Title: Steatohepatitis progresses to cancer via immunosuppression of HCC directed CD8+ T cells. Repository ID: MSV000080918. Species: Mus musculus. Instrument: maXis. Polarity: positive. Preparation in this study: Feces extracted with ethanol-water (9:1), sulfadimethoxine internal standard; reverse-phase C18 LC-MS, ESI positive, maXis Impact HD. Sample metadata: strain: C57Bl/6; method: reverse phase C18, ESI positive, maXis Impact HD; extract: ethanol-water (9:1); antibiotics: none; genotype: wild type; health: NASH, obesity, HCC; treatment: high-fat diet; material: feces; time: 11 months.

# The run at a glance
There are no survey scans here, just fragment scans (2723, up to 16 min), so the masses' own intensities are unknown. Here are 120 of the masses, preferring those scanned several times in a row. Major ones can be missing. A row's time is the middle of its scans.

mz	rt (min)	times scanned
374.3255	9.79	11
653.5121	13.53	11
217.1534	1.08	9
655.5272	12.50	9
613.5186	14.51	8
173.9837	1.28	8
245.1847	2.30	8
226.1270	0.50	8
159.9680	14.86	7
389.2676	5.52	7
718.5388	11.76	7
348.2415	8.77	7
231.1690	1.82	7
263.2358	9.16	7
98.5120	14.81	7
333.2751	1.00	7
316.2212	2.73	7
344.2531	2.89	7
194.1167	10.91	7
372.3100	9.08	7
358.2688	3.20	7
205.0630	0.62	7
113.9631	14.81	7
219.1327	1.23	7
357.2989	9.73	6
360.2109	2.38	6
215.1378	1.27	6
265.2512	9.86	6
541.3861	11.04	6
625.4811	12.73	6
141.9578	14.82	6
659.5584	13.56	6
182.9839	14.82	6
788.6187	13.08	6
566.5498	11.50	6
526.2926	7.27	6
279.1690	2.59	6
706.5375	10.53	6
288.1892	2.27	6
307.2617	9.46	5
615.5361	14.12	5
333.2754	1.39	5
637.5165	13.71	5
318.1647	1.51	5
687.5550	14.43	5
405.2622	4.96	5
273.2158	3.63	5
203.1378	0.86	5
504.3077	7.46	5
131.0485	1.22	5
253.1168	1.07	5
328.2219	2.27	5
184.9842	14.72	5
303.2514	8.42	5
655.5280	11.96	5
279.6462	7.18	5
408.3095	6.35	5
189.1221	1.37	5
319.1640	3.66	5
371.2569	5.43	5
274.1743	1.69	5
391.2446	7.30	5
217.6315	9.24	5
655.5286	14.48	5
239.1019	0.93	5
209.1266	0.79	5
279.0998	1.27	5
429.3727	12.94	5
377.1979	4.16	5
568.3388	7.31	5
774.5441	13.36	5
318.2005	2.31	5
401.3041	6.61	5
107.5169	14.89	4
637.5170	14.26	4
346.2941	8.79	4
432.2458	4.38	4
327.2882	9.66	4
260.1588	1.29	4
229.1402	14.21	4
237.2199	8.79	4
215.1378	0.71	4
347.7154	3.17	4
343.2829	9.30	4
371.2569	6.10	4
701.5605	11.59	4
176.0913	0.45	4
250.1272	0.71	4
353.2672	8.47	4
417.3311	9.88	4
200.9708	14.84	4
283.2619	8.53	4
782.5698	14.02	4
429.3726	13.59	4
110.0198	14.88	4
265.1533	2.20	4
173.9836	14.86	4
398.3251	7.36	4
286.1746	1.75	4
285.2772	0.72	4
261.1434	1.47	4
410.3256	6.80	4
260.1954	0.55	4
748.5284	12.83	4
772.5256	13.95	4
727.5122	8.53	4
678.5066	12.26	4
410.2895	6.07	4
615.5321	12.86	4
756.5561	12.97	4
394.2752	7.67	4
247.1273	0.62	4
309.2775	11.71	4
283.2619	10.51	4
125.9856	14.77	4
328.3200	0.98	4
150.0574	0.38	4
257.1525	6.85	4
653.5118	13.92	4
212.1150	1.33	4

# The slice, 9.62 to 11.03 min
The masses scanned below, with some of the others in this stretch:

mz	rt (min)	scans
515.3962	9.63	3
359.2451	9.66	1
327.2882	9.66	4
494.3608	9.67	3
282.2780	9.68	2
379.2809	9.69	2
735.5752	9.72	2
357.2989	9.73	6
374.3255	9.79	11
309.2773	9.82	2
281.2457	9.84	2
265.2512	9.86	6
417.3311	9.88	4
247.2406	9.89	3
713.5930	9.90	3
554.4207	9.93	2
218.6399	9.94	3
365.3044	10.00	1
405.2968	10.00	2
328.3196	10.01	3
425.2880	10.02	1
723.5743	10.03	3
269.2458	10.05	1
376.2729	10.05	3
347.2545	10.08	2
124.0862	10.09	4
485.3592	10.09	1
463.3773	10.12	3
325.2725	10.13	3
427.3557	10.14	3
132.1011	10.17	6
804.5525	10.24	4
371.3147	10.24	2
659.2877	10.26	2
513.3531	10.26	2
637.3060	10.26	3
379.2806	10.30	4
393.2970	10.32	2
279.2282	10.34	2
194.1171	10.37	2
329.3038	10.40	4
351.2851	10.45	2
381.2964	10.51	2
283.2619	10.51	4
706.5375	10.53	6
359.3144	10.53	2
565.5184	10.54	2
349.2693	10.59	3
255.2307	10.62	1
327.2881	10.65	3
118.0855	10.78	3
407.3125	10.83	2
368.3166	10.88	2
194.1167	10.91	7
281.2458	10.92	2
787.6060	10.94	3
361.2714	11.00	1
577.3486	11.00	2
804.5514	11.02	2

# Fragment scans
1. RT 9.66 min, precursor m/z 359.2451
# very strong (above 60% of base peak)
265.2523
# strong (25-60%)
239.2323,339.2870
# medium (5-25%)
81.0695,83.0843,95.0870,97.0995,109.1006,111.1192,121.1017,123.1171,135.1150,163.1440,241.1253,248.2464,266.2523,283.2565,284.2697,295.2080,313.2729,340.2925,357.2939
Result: Small ions: 123.1171 C9H15+, 121.1017 C9H13+, 109.1006 C8H13+, 97.0995 C7H13+, 83.0843 C6H11+, 81.0695 C6H9+.

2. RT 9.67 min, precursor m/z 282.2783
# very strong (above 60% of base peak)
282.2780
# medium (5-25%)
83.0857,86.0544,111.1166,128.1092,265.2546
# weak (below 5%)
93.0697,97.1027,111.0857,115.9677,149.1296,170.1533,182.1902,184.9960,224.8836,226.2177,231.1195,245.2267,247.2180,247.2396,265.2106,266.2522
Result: Ion C18H36NO+, likely [M+H]+ of C18H35NO; structure open.

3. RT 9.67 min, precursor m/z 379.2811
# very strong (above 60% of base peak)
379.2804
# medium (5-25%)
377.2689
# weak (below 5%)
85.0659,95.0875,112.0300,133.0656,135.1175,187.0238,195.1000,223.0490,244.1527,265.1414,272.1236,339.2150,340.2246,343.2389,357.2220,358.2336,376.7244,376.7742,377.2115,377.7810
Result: Ion formula probably C21H40NaO4+.

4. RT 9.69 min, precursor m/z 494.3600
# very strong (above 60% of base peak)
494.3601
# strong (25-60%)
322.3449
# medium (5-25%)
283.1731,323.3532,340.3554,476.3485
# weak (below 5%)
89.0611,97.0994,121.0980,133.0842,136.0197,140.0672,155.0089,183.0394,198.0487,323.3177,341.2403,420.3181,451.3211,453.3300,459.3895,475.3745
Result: Likely the lipid LPE O-20:1 (C25H52NO6P, [M+H]+). Estimated probability 0.83.
Peak assignments: 494.3601 C25H53NO6P+ precursor | 476.3485 C25H51NO5P+ | 453.3300 C23H50O6P+ | 420.3181 C22H47NO4P+ | 340.3554 C22H46NO+ | 322.3449 C22H44N+ | 183.0394 C5H12O5P+ | 155.0089 C3H8O5P+ | 97.0994 C7H13+

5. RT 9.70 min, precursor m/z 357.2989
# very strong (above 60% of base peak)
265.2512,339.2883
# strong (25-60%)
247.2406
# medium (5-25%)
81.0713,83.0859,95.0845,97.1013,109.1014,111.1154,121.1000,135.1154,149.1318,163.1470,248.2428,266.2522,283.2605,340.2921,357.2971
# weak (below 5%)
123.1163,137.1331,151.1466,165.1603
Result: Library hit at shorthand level: MG 18:1 | C21H40O4 | [M+H]+.
Peak assignments: 357.2971 C21H41O4+ precursor | 339.2883 C21H39O3+ | 283.2605 C18H35O2+ | 265.2512 C18H33O+ | 247.2406 C18H31+ | 163.1470 C12H19+ | 151.1466 C11H19+ | 149.1318 C11H17+ | 137.1331 C10H17+ | 135.1154 C10H15+ | 123.1163 C9H15+ | 121.1000 C9H13+ | 111.1154 C8H15+ | 109.1014 C8H13+ | 97.1013 C7H13+ | 95.0845 C7H11+ | 83.0859 C6H11+

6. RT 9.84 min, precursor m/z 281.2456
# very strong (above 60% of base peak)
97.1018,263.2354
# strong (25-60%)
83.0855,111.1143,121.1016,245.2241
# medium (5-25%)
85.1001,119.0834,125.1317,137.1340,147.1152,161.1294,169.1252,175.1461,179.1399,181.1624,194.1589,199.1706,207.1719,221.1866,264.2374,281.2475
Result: Ion C18H33O2+, likely [M+H]+ of C18H32O2; structure open. Estimated probability 0.80.
Peak assignments: 281.2475 C18H33O2+ precursor | 263.2354 C18H31O+ | 245.2241 C18H29+ | 207.1719 C14H23O+ | 147.1152 C11H15+ | 125.1317 C9H17+ | 121.1016 C9H13+ | 97.1018 C7H13+ | 85.1001 C6H13+ | 83.0855 C6H11+

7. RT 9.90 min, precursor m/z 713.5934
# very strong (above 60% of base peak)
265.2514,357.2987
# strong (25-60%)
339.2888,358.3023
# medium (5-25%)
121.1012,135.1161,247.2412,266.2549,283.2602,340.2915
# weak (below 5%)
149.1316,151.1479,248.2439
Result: The ion is C42H81O8+. Estimated probability 0.99.
Peak assignments: 357.2987 C21H41O4+ | 339.2888 C21H39O3+ | 283.2602 C18H35O2+ | 265.2514 C18H33O+ | 247.2412 C18H31+ | 149.1316 C11H17+ | 135.1161 C10H15+ | 121.1012 C9H13+

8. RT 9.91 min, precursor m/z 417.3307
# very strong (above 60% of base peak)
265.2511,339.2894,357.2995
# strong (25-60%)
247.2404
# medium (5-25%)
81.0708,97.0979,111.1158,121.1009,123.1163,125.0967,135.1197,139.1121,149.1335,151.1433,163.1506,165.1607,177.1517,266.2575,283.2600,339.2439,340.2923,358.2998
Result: Small ions: 139.1121 C9H15O+, 125.0967 C8H13O+, 123.1163 C9H15+, 121.1009 C9H13+, 111.1158 C8H15+, 81.0708 C6H9+. Ranked ion formulas (unconfirmed): C22H45N2O5+ 0.25.

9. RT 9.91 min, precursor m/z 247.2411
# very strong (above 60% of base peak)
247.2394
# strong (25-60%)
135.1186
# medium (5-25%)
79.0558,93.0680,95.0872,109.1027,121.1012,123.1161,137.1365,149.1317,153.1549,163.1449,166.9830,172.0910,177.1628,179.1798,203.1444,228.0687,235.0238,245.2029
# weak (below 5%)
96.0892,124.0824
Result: The ion is C18H31+. May be an in-source fragment.

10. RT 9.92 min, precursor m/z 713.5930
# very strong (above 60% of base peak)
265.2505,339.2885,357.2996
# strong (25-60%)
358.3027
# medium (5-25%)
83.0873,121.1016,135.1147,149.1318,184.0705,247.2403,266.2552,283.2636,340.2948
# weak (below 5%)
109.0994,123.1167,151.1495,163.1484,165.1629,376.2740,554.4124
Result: The ion is C42H81O8+. Estimated probability 0.99.
Peak assignments: 357.2996 C21H41O4+ | 339.2885 C21H39O3+ | 283.2636 C18H35O2+ | 265.2505 C18H33O+ | 247.2403 C18H31+ | 149.1318 C11H17+ | 135.1147 C10H15+ | 121.1016 C9H13+

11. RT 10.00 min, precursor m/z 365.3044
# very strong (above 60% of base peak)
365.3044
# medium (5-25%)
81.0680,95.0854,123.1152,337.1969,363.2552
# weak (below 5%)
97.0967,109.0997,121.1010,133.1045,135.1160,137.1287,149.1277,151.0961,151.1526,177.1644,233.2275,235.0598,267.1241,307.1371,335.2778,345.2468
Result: The ion is C23H41O3+.

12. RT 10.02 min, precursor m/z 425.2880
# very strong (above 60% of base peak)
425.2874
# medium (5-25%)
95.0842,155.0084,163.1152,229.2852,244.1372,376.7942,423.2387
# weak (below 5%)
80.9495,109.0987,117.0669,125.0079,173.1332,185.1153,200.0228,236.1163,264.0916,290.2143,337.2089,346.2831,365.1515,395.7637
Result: Ion formula probably C24H41O6+. This scan alone may not settle the call.

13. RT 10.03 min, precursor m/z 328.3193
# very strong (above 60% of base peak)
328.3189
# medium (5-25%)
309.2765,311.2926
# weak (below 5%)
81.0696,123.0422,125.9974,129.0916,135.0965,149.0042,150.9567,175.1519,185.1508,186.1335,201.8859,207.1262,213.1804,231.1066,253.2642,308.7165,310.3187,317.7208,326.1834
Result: Ion formula probably C20H42NO2+.

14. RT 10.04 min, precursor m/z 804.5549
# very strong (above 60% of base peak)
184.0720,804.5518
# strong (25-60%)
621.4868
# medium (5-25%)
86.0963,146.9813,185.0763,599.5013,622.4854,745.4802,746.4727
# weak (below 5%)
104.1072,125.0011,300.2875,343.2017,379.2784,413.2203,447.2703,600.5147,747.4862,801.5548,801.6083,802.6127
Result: The ion is C44H80NNaO8P+. Estimated probability 0.98.
Peak assignments: 804.5518 C44H80NNaO8P+ precursor | 747.4862 C41H73NaO8P+ | 746.4727 C40H70NNaO8P+ | 745.4802 C41H71NaO8P+ | 379.2784 C21H40NaO4+ | 146.9813 C2H5NaO4P+ | 104.1072 C5H14NO+ | 86.0963 C5H12N+

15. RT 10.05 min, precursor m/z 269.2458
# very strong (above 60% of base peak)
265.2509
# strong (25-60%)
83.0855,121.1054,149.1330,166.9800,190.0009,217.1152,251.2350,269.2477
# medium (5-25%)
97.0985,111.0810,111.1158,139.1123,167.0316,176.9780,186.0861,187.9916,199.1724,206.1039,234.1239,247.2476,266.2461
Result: Ion formula probably C17H33O2+. Some main peaks are unassigned, so the spectrum may be mixed.

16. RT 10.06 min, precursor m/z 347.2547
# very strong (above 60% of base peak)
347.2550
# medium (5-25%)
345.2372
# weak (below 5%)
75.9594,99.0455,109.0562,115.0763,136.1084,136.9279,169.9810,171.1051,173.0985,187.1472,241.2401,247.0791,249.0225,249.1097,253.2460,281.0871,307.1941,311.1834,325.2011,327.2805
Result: Ion formula probably C20H36NaO3+. This scan alone may not settle the call.

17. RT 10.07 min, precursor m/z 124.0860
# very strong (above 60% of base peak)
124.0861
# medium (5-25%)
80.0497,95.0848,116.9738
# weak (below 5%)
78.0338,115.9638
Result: Ion formula probably C6H10N3+. This scan alone may not settle the call.

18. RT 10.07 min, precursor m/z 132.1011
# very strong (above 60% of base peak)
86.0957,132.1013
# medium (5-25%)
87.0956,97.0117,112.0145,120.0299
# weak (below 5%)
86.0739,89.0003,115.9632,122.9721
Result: Ion C6H14NO2+, likely [M+H]+ of C6H13NO2; structure open. Estimated probability 0.93. Class: Carboxylic acids and derivatives. This scan alone may not settle the call.
Peak assignments: 132.1013 C6H14NO2+ precursor | 86.0957 C5H12N+
Candidates for C6H13NO2 [M+H]+, with the chance of each: Leucine, CC(C)CC(N)C(=O)O: 0.47 | Isoleucine, CCC(C)C(N)C(=O)O: 0.06 | other: 0.47

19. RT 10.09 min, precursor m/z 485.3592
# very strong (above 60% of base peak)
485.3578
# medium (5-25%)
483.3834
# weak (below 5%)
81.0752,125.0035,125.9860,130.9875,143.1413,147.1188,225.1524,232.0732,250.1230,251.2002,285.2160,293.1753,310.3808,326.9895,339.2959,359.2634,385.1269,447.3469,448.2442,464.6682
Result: Ion formula probably C31H49O4+. This scan alone may not settle the call.

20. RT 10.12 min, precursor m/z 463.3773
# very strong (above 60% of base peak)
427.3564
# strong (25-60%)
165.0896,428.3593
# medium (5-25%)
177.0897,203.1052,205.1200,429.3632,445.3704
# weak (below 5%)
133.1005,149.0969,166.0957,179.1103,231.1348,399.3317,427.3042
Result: The ion is C29H51O4+. Estimated probability 1.00.
Peak assignments: 427.3564 C29H47O2+ | 205.1200 C13H17O2+ | 203.1052 C13H15O2+ | 177.0897 C11H13O2+ | 165.0896 C10H13O2+

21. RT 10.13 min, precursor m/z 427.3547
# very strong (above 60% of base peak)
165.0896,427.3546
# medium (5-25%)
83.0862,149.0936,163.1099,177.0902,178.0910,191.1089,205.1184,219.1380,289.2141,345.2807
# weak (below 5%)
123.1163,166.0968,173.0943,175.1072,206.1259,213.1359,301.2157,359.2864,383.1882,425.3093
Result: The ion is C29H47O2+. Estimated probability 0.99. Class: Prenol lipids.
Peak assignments: 427.3546 C29H47O2+ precursor | 301.2157 C20H29O2+ | 289.2141 C19H29O2+ | 219.1380 C14H19O2+ | 177.0902 C11H13O2+ | 173.0943 C12H13O+ | 165.0896 C10H13O2+ | 163.1099 C11H15O+ | 123.1163 C9H15+ | 83.0862 C6H11+
Candidates for C29H46O2 [M+H]+, with the chance of each: CC(C)=CCCC(C)=CCCC(C)CCCC1(C)CCc2c(C)c(O)c(C)c(C)c2O1: 0.43 | C=CC(C(C)CCC=C(C)CCCC(C)C)C1(C)CCc2c(C)c(O)c(C)c(C)c2O1: 0.05 | CC(C)=CCCC(C)=CCCC(C)=CCCC(C)CCc1c(C)c(O)c(C)c(C)c1O: 0.03 | other: 0.49

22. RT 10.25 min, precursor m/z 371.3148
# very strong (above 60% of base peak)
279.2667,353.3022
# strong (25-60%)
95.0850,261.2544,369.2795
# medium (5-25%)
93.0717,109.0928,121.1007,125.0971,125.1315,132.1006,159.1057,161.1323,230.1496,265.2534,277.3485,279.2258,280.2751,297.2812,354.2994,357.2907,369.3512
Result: The ion is C22H43O4+. Estimated probability 0.92.
Peak assignments: 353.3022 C22H41O3+ | 279.2667 C19H35O+ | 265.2534 C18H33O+ | 261.2544 C19H33+ | 161.1323 C12H17+ | 125.1315 C9H17+ | 121.1007 C9H13+ | 95.0850 C7H11+

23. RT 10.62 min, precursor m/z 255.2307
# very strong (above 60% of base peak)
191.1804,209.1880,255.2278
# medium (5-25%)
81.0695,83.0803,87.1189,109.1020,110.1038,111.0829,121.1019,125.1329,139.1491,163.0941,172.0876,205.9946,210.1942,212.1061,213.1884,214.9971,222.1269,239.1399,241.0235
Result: Neutral losses: C2H6O to 209.1880. Small ions: 125.1329 C9H17+, 109.1020 C8H13+, 81.0695 C6H9+.

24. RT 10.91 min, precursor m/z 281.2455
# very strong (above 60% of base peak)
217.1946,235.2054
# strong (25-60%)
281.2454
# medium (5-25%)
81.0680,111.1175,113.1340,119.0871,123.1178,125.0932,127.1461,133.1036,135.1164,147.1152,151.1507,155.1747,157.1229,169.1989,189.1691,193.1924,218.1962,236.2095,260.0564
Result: A weak lead: FA 16:2 ethyl ester, C18H32O2, [M+H]+. Estimated probability 0.58.
Peak assignments: 281.2454 C18H33O2+ precursor | 235.2054 C16H27O+ | 217.1946 C16H25+ | 193.1924 C14H25+ | 157.1229 C9H17O2+ | 147.1152 C11H15+ | 135.1164 C10H15+ | 127.1461 C9H19+ | 111.1175 C8H15+

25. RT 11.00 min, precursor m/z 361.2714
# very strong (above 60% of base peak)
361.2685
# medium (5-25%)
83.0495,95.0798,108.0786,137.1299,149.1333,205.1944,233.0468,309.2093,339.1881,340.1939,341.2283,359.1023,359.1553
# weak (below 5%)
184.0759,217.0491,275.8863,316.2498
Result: Neutral losses: CH3NO to 316.2498. Small ions: 149.1333 C11H17+.

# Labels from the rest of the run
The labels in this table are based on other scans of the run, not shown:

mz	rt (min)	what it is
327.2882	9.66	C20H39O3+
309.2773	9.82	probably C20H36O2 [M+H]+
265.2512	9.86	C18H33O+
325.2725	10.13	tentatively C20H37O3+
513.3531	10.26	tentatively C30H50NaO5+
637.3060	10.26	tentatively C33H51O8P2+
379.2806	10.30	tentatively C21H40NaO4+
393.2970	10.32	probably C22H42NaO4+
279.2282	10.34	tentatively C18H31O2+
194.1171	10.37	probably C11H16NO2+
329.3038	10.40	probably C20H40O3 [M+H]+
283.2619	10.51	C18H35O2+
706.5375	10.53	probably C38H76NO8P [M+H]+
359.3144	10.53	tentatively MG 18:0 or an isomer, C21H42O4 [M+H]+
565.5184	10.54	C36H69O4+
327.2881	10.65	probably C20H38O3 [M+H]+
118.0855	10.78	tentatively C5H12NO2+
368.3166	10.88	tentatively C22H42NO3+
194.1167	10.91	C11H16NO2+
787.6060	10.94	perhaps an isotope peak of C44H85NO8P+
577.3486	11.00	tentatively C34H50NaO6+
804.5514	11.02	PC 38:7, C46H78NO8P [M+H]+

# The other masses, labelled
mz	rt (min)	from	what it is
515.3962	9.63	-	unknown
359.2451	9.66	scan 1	unknown
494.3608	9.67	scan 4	likely LPE O-20:1, C25H52NO6P [M+H]+
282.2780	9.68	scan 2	probably C18H35NO [M+H]+
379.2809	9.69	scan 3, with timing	probably [M+Na]+ of the molecule that gives 357.2989 (putatively MG 18:1)
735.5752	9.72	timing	probably [2M+Na]+ of the molecule that gives 357.2989 (putatively MG 18:1)
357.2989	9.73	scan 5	putatively MG 18:1, C21H40O4 [M+H]+
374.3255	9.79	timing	probably [M+NH4]+ of the molecule that gives 357.2989 (putatively MG 18:1)
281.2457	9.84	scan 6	probably C18H32O2 [M+H]+
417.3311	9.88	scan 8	unknown
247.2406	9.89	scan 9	probably C18H31+
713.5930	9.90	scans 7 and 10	C42H81O8+
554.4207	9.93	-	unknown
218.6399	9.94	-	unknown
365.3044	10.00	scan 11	probably C23H41O3+
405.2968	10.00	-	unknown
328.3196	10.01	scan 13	tentatively C20H42NO2+
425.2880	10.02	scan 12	tentatively C24H41O6+
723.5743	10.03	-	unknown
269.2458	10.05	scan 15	tentatively C17H33O2+ (the spectrum may be mixed)
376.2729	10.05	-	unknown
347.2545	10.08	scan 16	tentatively C20H36NaO3+
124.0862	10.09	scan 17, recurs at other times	tentatively C6H10N3+ (perhaps background, or a peak's tail)
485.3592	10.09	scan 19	tentatively C31H49O4+
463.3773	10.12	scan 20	C29H51O4+
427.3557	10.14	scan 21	C29H47O2+
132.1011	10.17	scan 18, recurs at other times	probably C6H13NO2 [M+H]+ (perhaps background, or a peak's tail)
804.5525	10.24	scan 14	C44H80NNaO8P+
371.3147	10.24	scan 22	C22H43O4+
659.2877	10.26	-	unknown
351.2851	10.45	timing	probably [M+Na]+ of the molecule that gives 329.3038 (C20H40O3)
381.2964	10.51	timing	probably [M+Na]+ of the molecule that gives 359.3144 (tentatively MG 18:0 or an isomer)
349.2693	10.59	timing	probably [M+Na]+ of the molecule that gives 327.2881 (C20H38O3)
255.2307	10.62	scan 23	unknown
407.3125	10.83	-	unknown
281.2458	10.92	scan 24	tentatively FA 16:2 ethyl ester, C18H32O2 [M+H]+
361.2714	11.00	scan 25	unknown

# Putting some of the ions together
- At 9.73 min, 4 masses probably come from one molecule, putatively MG 18:1 (C21H40O4): 357.2989 [M+H]+, 379.2809 [M+Na]+, 374.3255 [M+NH4]+ and 735.5752 [2M+Na]+.
- At 10.40 min, 2 masses probably come from one molecule, C20H40O3: 329.3038 [M+H]+ and 351.2851 [M+Na]+.
- At 10.53 min, 2 masses probably come from one molecule, tentatively MG 18:0 or an isomer (C21H42O4): 359.3144 [M+H]+ and 381.2964 [M+Na]+.
- At 10.65 min, 2 masses probably come from one molecule, C20H38O3: 327.2881 [M+H]+ and 349.2693 [M+Na]+.